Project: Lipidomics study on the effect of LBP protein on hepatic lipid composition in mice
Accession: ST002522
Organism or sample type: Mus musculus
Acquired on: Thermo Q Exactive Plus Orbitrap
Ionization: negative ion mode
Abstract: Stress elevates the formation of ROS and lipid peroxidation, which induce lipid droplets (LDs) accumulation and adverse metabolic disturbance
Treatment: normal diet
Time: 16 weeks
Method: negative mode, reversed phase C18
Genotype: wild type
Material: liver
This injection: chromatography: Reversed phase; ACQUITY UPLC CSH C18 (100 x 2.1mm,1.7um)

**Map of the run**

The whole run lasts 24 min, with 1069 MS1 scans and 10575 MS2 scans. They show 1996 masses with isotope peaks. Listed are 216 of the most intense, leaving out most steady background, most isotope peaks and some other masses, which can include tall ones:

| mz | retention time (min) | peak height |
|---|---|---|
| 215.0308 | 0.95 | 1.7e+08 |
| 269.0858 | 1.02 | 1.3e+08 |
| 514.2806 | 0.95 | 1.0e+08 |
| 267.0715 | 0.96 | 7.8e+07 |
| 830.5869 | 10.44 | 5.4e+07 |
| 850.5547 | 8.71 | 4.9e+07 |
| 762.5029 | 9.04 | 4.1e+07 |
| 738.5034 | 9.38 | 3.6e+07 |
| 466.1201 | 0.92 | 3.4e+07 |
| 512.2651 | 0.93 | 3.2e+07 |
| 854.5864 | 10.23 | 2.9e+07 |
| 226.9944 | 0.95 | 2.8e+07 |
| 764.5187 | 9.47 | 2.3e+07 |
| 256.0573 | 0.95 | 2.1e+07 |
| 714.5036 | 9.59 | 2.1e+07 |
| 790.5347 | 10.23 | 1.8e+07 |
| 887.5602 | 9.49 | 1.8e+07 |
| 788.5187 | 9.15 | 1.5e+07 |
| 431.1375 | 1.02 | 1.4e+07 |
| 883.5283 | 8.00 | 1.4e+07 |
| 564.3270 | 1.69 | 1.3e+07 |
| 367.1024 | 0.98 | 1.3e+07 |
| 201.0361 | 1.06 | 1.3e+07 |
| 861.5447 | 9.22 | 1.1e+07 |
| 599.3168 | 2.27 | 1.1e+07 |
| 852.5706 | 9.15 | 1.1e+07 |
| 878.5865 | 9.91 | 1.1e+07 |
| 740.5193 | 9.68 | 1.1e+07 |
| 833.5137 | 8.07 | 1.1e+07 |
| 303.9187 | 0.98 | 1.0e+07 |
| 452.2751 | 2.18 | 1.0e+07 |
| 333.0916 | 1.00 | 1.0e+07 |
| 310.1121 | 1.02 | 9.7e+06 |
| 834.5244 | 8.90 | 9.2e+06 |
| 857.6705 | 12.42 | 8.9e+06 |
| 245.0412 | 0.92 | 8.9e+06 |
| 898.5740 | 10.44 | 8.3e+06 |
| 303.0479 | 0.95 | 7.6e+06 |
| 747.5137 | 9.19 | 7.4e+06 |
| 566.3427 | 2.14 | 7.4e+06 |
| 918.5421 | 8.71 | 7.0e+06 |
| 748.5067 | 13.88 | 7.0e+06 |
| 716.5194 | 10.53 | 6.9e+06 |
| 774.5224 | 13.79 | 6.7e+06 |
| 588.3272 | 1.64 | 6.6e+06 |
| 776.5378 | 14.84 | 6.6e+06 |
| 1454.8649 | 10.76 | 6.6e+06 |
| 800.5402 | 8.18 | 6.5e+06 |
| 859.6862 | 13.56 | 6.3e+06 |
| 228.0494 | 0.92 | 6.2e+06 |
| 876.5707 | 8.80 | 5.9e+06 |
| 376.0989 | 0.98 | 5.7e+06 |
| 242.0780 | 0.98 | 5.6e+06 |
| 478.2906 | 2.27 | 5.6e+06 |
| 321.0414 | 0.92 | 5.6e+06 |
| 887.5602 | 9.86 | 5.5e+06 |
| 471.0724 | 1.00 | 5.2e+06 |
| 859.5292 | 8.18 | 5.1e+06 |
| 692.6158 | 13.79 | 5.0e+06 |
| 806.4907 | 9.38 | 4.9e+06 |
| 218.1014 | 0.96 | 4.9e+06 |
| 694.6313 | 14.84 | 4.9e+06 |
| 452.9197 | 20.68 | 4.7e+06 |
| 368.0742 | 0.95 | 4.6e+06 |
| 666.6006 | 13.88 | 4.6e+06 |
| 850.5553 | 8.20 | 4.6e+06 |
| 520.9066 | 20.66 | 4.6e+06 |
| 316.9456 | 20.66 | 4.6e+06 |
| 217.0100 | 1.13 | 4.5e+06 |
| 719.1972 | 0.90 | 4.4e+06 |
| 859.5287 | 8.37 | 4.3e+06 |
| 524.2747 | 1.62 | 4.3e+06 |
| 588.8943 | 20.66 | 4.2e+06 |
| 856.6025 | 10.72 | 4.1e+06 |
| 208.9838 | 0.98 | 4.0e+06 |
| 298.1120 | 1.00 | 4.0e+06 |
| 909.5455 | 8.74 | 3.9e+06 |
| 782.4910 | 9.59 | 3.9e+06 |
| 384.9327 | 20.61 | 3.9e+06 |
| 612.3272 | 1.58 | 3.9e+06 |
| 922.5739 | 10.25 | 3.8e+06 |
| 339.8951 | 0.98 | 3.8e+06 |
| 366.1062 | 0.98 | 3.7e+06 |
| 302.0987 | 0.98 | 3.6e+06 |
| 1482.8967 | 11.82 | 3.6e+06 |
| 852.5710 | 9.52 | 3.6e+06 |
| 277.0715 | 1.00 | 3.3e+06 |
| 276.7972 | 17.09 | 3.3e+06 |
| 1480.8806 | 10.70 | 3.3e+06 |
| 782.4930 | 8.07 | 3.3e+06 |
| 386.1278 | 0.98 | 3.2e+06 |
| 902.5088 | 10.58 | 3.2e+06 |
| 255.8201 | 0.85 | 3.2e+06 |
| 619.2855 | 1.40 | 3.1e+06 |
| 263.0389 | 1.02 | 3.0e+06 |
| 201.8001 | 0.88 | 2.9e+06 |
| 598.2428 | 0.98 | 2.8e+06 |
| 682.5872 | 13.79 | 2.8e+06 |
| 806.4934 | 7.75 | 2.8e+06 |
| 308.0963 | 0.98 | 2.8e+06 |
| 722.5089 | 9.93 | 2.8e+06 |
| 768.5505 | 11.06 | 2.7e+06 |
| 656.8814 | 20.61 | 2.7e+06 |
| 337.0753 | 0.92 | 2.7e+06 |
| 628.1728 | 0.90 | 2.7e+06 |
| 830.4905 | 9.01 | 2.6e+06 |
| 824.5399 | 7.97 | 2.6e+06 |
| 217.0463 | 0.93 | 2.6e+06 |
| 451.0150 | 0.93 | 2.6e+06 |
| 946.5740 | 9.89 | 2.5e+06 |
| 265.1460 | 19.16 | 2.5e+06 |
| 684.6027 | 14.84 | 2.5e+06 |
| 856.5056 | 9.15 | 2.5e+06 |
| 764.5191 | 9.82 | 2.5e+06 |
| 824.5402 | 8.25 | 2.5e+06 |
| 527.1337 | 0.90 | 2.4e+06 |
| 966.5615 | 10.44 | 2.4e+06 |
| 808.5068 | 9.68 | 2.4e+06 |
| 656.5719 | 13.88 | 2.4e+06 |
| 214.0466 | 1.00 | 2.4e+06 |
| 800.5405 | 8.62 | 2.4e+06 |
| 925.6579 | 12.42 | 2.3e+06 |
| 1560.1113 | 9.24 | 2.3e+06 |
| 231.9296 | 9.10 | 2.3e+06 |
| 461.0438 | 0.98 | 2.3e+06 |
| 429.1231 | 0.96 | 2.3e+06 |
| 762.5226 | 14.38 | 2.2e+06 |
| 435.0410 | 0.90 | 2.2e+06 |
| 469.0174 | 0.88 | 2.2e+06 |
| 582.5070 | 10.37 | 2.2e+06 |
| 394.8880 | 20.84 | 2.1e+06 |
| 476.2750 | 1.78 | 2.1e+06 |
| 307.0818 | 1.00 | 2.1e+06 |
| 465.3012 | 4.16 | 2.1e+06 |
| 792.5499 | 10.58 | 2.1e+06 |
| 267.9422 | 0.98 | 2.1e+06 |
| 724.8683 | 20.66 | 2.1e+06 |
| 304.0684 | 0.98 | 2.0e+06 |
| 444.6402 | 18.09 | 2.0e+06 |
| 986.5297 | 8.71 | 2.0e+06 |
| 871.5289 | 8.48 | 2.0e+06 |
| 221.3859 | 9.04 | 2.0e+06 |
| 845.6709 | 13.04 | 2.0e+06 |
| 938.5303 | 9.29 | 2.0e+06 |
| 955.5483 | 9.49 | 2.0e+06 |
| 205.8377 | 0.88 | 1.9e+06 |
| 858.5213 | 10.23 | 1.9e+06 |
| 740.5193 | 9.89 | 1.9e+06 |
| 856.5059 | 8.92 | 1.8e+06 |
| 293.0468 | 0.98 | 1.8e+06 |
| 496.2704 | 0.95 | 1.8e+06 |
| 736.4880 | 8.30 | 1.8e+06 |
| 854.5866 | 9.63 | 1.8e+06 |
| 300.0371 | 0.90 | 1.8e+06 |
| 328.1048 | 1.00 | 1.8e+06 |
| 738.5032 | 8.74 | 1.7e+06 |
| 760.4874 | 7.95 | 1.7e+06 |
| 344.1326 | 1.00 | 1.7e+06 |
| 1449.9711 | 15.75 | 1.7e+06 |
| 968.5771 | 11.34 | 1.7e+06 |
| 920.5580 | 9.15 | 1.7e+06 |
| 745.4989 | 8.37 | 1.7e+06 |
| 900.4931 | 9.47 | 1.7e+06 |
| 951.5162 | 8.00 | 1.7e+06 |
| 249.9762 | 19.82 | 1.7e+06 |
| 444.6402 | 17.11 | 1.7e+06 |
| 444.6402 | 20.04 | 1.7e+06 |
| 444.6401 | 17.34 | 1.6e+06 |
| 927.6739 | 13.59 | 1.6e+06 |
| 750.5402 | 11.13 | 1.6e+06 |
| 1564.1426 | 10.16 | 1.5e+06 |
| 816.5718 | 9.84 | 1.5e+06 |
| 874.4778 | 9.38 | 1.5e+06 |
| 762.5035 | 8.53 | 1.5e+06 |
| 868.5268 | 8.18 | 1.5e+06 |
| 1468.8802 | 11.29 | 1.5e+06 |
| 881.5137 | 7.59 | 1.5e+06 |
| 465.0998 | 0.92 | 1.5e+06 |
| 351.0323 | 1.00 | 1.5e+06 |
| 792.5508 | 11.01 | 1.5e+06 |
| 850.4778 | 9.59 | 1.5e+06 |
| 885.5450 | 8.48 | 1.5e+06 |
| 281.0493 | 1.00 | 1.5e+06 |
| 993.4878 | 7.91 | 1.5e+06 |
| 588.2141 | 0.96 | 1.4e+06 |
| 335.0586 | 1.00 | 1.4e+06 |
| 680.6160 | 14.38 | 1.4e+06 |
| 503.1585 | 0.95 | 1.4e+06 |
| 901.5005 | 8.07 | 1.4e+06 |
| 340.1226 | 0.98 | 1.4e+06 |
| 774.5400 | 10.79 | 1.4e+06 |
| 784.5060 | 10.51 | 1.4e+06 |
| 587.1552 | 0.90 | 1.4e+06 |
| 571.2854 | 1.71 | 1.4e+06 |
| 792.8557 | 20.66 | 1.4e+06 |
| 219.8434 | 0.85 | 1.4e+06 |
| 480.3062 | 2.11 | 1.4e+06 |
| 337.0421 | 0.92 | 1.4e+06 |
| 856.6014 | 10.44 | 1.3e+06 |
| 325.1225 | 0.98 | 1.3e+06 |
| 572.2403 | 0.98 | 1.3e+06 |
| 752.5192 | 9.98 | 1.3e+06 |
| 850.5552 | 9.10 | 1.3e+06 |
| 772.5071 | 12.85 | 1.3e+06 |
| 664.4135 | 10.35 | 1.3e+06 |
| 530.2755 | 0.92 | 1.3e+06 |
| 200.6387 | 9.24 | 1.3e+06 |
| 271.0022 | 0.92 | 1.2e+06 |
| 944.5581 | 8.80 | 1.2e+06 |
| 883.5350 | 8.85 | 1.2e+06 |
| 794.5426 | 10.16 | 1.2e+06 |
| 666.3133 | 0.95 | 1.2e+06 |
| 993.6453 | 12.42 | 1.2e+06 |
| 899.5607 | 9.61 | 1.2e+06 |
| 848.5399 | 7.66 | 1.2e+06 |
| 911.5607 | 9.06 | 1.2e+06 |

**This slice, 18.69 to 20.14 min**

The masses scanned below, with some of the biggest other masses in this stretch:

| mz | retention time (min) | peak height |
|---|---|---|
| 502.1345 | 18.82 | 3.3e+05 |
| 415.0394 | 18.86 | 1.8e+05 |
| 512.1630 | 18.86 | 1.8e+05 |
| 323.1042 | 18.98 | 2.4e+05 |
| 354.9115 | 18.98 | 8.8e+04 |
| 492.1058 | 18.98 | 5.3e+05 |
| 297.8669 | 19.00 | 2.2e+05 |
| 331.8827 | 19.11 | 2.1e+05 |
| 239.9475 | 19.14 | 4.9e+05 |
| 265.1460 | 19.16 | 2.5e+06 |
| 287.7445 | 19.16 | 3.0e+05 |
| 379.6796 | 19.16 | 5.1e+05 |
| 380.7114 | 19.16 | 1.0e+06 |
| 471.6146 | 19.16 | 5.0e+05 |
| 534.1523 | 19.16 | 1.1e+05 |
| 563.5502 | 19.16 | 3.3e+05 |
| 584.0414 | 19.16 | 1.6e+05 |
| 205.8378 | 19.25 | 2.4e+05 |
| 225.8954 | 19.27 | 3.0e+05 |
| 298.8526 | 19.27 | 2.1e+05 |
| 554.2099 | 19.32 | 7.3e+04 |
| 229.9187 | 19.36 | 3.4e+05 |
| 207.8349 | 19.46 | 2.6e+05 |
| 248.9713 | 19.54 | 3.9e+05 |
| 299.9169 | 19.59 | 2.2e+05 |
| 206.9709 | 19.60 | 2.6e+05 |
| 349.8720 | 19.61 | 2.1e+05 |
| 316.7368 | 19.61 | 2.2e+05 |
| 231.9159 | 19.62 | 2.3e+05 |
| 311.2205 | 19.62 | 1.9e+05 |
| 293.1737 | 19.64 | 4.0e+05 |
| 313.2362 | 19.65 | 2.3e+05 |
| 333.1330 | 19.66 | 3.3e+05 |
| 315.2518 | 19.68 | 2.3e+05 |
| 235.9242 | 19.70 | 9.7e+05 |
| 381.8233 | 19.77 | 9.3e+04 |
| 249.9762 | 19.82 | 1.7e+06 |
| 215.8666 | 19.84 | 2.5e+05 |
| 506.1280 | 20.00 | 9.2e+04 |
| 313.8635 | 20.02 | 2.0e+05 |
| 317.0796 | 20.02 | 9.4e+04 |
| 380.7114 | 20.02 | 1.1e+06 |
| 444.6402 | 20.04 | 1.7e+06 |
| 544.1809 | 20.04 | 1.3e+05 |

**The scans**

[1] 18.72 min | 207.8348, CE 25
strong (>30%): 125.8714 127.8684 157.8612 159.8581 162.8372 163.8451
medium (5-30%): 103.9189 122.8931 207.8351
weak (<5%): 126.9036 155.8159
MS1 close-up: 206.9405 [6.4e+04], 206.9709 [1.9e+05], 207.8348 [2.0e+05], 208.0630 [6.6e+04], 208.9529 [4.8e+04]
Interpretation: Reads as inorganic or metal-containing ion.

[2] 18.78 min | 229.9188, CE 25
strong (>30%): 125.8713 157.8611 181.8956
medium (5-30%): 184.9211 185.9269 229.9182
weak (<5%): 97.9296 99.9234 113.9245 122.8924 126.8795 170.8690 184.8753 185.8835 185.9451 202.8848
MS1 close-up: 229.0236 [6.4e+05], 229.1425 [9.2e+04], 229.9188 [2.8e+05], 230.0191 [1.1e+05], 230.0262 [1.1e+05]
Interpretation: Reads as inorganic or metal-containing ion. The spectrum may be mixed.

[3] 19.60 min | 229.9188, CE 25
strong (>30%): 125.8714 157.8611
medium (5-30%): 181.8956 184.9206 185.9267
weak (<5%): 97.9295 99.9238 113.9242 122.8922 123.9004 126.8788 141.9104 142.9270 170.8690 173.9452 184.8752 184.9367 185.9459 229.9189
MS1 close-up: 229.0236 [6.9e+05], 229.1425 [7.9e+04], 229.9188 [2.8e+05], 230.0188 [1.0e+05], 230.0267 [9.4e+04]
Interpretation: Reads as inorganic or metal-containing ion.

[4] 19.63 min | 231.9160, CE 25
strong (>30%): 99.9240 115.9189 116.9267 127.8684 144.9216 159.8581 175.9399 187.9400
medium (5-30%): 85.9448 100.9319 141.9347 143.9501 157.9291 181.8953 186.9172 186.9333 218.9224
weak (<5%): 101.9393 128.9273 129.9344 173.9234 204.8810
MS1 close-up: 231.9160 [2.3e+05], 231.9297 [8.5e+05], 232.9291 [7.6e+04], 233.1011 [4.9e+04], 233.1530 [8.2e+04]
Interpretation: Reads as inorganic or metal-containing ion. The spectrum may be mixed.

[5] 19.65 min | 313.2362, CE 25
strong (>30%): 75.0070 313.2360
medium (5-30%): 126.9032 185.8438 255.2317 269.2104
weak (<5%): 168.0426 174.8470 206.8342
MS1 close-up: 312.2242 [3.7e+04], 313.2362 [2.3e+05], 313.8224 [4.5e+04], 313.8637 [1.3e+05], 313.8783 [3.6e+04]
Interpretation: Best ion formula, uncertain: C18H33O4-. A better scan would help confirm this.

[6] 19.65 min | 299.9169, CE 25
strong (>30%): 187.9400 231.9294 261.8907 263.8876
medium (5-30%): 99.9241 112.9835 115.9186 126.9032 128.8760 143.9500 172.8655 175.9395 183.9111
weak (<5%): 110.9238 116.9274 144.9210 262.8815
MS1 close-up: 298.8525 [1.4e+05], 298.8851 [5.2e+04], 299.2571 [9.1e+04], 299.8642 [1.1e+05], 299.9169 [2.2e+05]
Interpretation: Reads as inorganic or metal-containing ion.

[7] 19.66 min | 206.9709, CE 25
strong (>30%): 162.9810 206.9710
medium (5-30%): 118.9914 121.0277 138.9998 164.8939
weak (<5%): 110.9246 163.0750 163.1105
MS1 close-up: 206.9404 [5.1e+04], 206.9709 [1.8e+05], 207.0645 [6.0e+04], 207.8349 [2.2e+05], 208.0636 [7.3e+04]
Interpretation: Reads as inorganic or metal-containing ion.

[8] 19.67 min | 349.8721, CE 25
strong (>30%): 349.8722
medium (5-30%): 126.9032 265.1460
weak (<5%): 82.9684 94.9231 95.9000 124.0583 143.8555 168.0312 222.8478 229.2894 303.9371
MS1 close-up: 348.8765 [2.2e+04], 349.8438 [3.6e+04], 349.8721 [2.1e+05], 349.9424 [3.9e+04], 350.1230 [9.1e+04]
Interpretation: Reads as inorganic or metal-containing ion.

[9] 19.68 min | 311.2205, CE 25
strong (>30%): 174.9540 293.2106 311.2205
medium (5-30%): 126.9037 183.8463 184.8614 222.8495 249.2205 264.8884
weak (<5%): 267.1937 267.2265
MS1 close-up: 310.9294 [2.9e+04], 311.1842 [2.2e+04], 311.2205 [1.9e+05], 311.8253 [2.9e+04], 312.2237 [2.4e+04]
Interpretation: A weak lead: FA 18:2;O2, C18H32O4, [M-H]-.

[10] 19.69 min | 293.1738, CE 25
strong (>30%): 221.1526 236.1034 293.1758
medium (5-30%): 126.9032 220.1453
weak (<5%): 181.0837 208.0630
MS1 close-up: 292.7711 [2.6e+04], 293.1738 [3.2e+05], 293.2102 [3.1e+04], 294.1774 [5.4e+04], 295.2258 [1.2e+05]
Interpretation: Tentative formulas, best first: C17H25O4- 0.89.

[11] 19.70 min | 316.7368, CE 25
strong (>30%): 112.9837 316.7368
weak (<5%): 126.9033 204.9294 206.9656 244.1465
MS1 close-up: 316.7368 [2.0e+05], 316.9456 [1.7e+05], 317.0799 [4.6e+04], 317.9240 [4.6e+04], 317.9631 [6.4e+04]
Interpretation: Reads as inorganic or metal-containing ion. The spectrum may be mixed.

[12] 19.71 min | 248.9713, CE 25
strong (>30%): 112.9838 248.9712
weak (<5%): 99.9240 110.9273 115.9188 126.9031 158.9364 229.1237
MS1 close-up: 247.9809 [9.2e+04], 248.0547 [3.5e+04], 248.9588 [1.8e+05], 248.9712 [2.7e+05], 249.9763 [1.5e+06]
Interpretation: Reads as inorganic or metal-containing ion.

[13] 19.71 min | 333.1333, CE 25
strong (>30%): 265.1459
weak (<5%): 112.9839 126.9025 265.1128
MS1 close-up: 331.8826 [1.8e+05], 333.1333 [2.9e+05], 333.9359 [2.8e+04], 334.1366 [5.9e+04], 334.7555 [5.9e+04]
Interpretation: Best ion formula, uncertain: C13H26NaO6S-. Another ion of the same compound would help confirm this.
Fragment ions:
- 265.1459 C12H25O4S- (loss of CHNaO2)

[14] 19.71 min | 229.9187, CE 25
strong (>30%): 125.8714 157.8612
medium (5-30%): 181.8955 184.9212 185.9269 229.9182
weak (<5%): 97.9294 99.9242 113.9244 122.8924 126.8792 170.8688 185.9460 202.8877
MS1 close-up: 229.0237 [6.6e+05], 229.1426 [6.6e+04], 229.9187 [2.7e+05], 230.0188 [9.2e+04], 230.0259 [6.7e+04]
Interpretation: Reads as inorganic or metal-containing ion.

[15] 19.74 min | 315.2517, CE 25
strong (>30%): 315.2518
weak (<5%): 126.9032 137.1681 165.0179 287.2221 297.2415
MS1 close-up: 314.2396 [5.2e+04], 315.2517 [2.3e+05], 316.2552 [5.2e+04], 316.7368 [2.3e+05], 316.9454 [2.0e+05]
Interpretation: Best ion formula, uncertain: C18H35O4-. A better scan would help confirm this.

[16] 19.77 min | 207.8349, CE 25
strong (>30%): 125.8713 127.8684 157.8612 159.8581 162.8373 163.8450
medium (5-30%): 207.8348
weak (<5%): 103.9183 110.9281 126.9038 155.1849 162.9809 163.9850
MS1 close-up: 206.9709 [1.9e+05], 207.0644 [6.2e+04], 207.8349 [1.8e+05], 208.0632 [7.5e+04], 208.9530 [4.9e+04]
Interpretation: Reads as inorganic or metal-containing ion.

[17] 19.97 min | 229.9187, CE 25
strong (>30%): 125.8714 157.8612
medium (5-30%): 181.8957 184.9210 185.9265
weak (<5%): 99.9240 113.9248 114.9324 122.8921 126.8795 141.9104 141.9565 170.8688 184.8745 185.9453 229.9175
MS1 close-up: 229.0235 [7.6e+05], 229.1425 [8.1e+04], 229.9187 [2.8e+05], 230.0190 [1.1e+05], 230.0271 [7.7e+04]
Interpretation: Reads as inorganic or metal-containing ion. The spectrum may be mixed.

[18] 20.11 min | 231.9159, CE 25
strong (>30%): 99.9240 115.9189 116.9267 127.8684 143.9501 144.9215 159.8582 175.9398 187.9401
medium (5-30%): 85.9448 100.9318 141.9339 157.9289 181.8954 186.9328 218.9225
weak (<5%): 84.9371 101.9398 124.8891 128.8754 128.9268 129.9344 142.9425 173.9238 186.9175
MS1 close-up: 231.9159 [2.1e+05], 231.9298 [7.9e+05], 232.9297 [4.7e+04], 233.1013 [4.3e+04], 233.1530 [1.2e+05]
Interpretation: Reads as inorganic or metal-containing ion. The spectrum may be mixed.

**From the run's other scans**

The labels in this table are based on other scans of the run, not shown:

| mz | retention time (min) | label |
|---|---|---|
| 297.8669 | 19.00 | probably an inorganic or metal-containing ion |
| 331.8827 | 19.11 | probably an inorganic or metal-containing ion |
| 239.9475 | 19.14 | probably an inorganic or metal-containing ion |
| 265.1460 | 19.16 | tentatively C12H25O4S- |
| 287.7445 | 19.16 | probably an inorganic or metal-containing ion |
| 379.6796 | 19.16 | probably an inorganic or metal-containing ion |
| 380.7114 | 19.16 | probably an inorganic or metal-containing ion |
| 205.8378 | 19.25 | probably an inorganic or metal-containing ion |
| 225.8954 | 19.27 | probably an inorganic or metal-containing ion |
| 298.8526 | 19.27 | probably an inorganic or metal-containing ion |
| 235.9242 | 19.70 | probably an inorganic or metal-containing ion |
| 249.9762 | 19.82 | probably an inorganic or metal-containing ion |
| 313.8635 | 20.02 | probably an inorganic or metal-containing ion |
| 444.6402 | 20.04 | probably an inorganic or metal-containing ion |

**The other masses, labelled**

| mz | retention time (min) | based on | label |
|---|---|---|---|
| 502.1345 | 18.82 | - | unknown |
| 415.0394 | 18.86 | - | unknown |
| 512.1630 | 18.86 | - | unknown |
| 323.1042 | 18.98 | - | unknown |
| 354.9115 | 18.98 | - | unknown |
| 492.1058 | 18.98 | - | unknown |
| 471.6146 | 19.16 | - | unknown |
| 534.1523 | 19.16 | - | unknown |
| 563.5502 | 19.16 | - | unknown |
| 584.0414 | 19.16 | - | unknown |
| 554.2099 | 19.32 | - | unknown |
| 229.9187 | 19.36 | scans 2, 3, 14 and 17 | probably an inorganic or metal-containing ion |
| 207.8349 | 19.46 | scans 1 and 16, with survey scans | probably an isotope peak of 205.8378 |
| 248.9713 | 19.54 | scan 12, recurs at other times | probably an inorganic or metal-containing ion (perhaps background, or a peak's tail) |
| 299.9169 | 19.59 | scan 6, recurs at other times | probably an inorganic or metal-containing ion (perhaps background, or a peak's tail) |
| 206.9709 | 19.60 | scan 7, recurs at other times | probably an inorganic or metal-containing ion (perhaps background, or a peak's tail) |
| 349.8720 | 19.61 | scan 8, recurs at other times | probably an inorganic or metal-containing ion (perhaps background, or a peak's tail) |
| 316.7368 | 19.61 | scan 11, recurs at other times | probably an inorganic or metal-containing ion (perhaps background, or a peak's tail) |
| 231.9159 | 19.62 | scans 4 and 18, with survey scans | probably an isotope peak of 229.9187 |
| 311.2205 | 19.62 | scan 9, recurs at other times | tentatively FA 18:2;O2, C18H32O4 [M-H]- (perhaps background, or a peak's tail) |
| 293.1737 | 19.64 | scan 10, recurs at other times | unknown (perhaps background, or a peak's tail) |
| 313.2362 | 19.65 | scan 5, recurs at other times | tentatively C18H33O4- (perhaps background, or a peak's tail) |
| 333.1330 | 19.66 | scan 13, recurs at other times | tentatively C13H26NaO6S- (perhaps background, or a peak's tail) |
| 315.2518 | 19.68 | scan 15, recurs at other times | tentatively C18H35O4- (perhaps background, or a peak's tail) |
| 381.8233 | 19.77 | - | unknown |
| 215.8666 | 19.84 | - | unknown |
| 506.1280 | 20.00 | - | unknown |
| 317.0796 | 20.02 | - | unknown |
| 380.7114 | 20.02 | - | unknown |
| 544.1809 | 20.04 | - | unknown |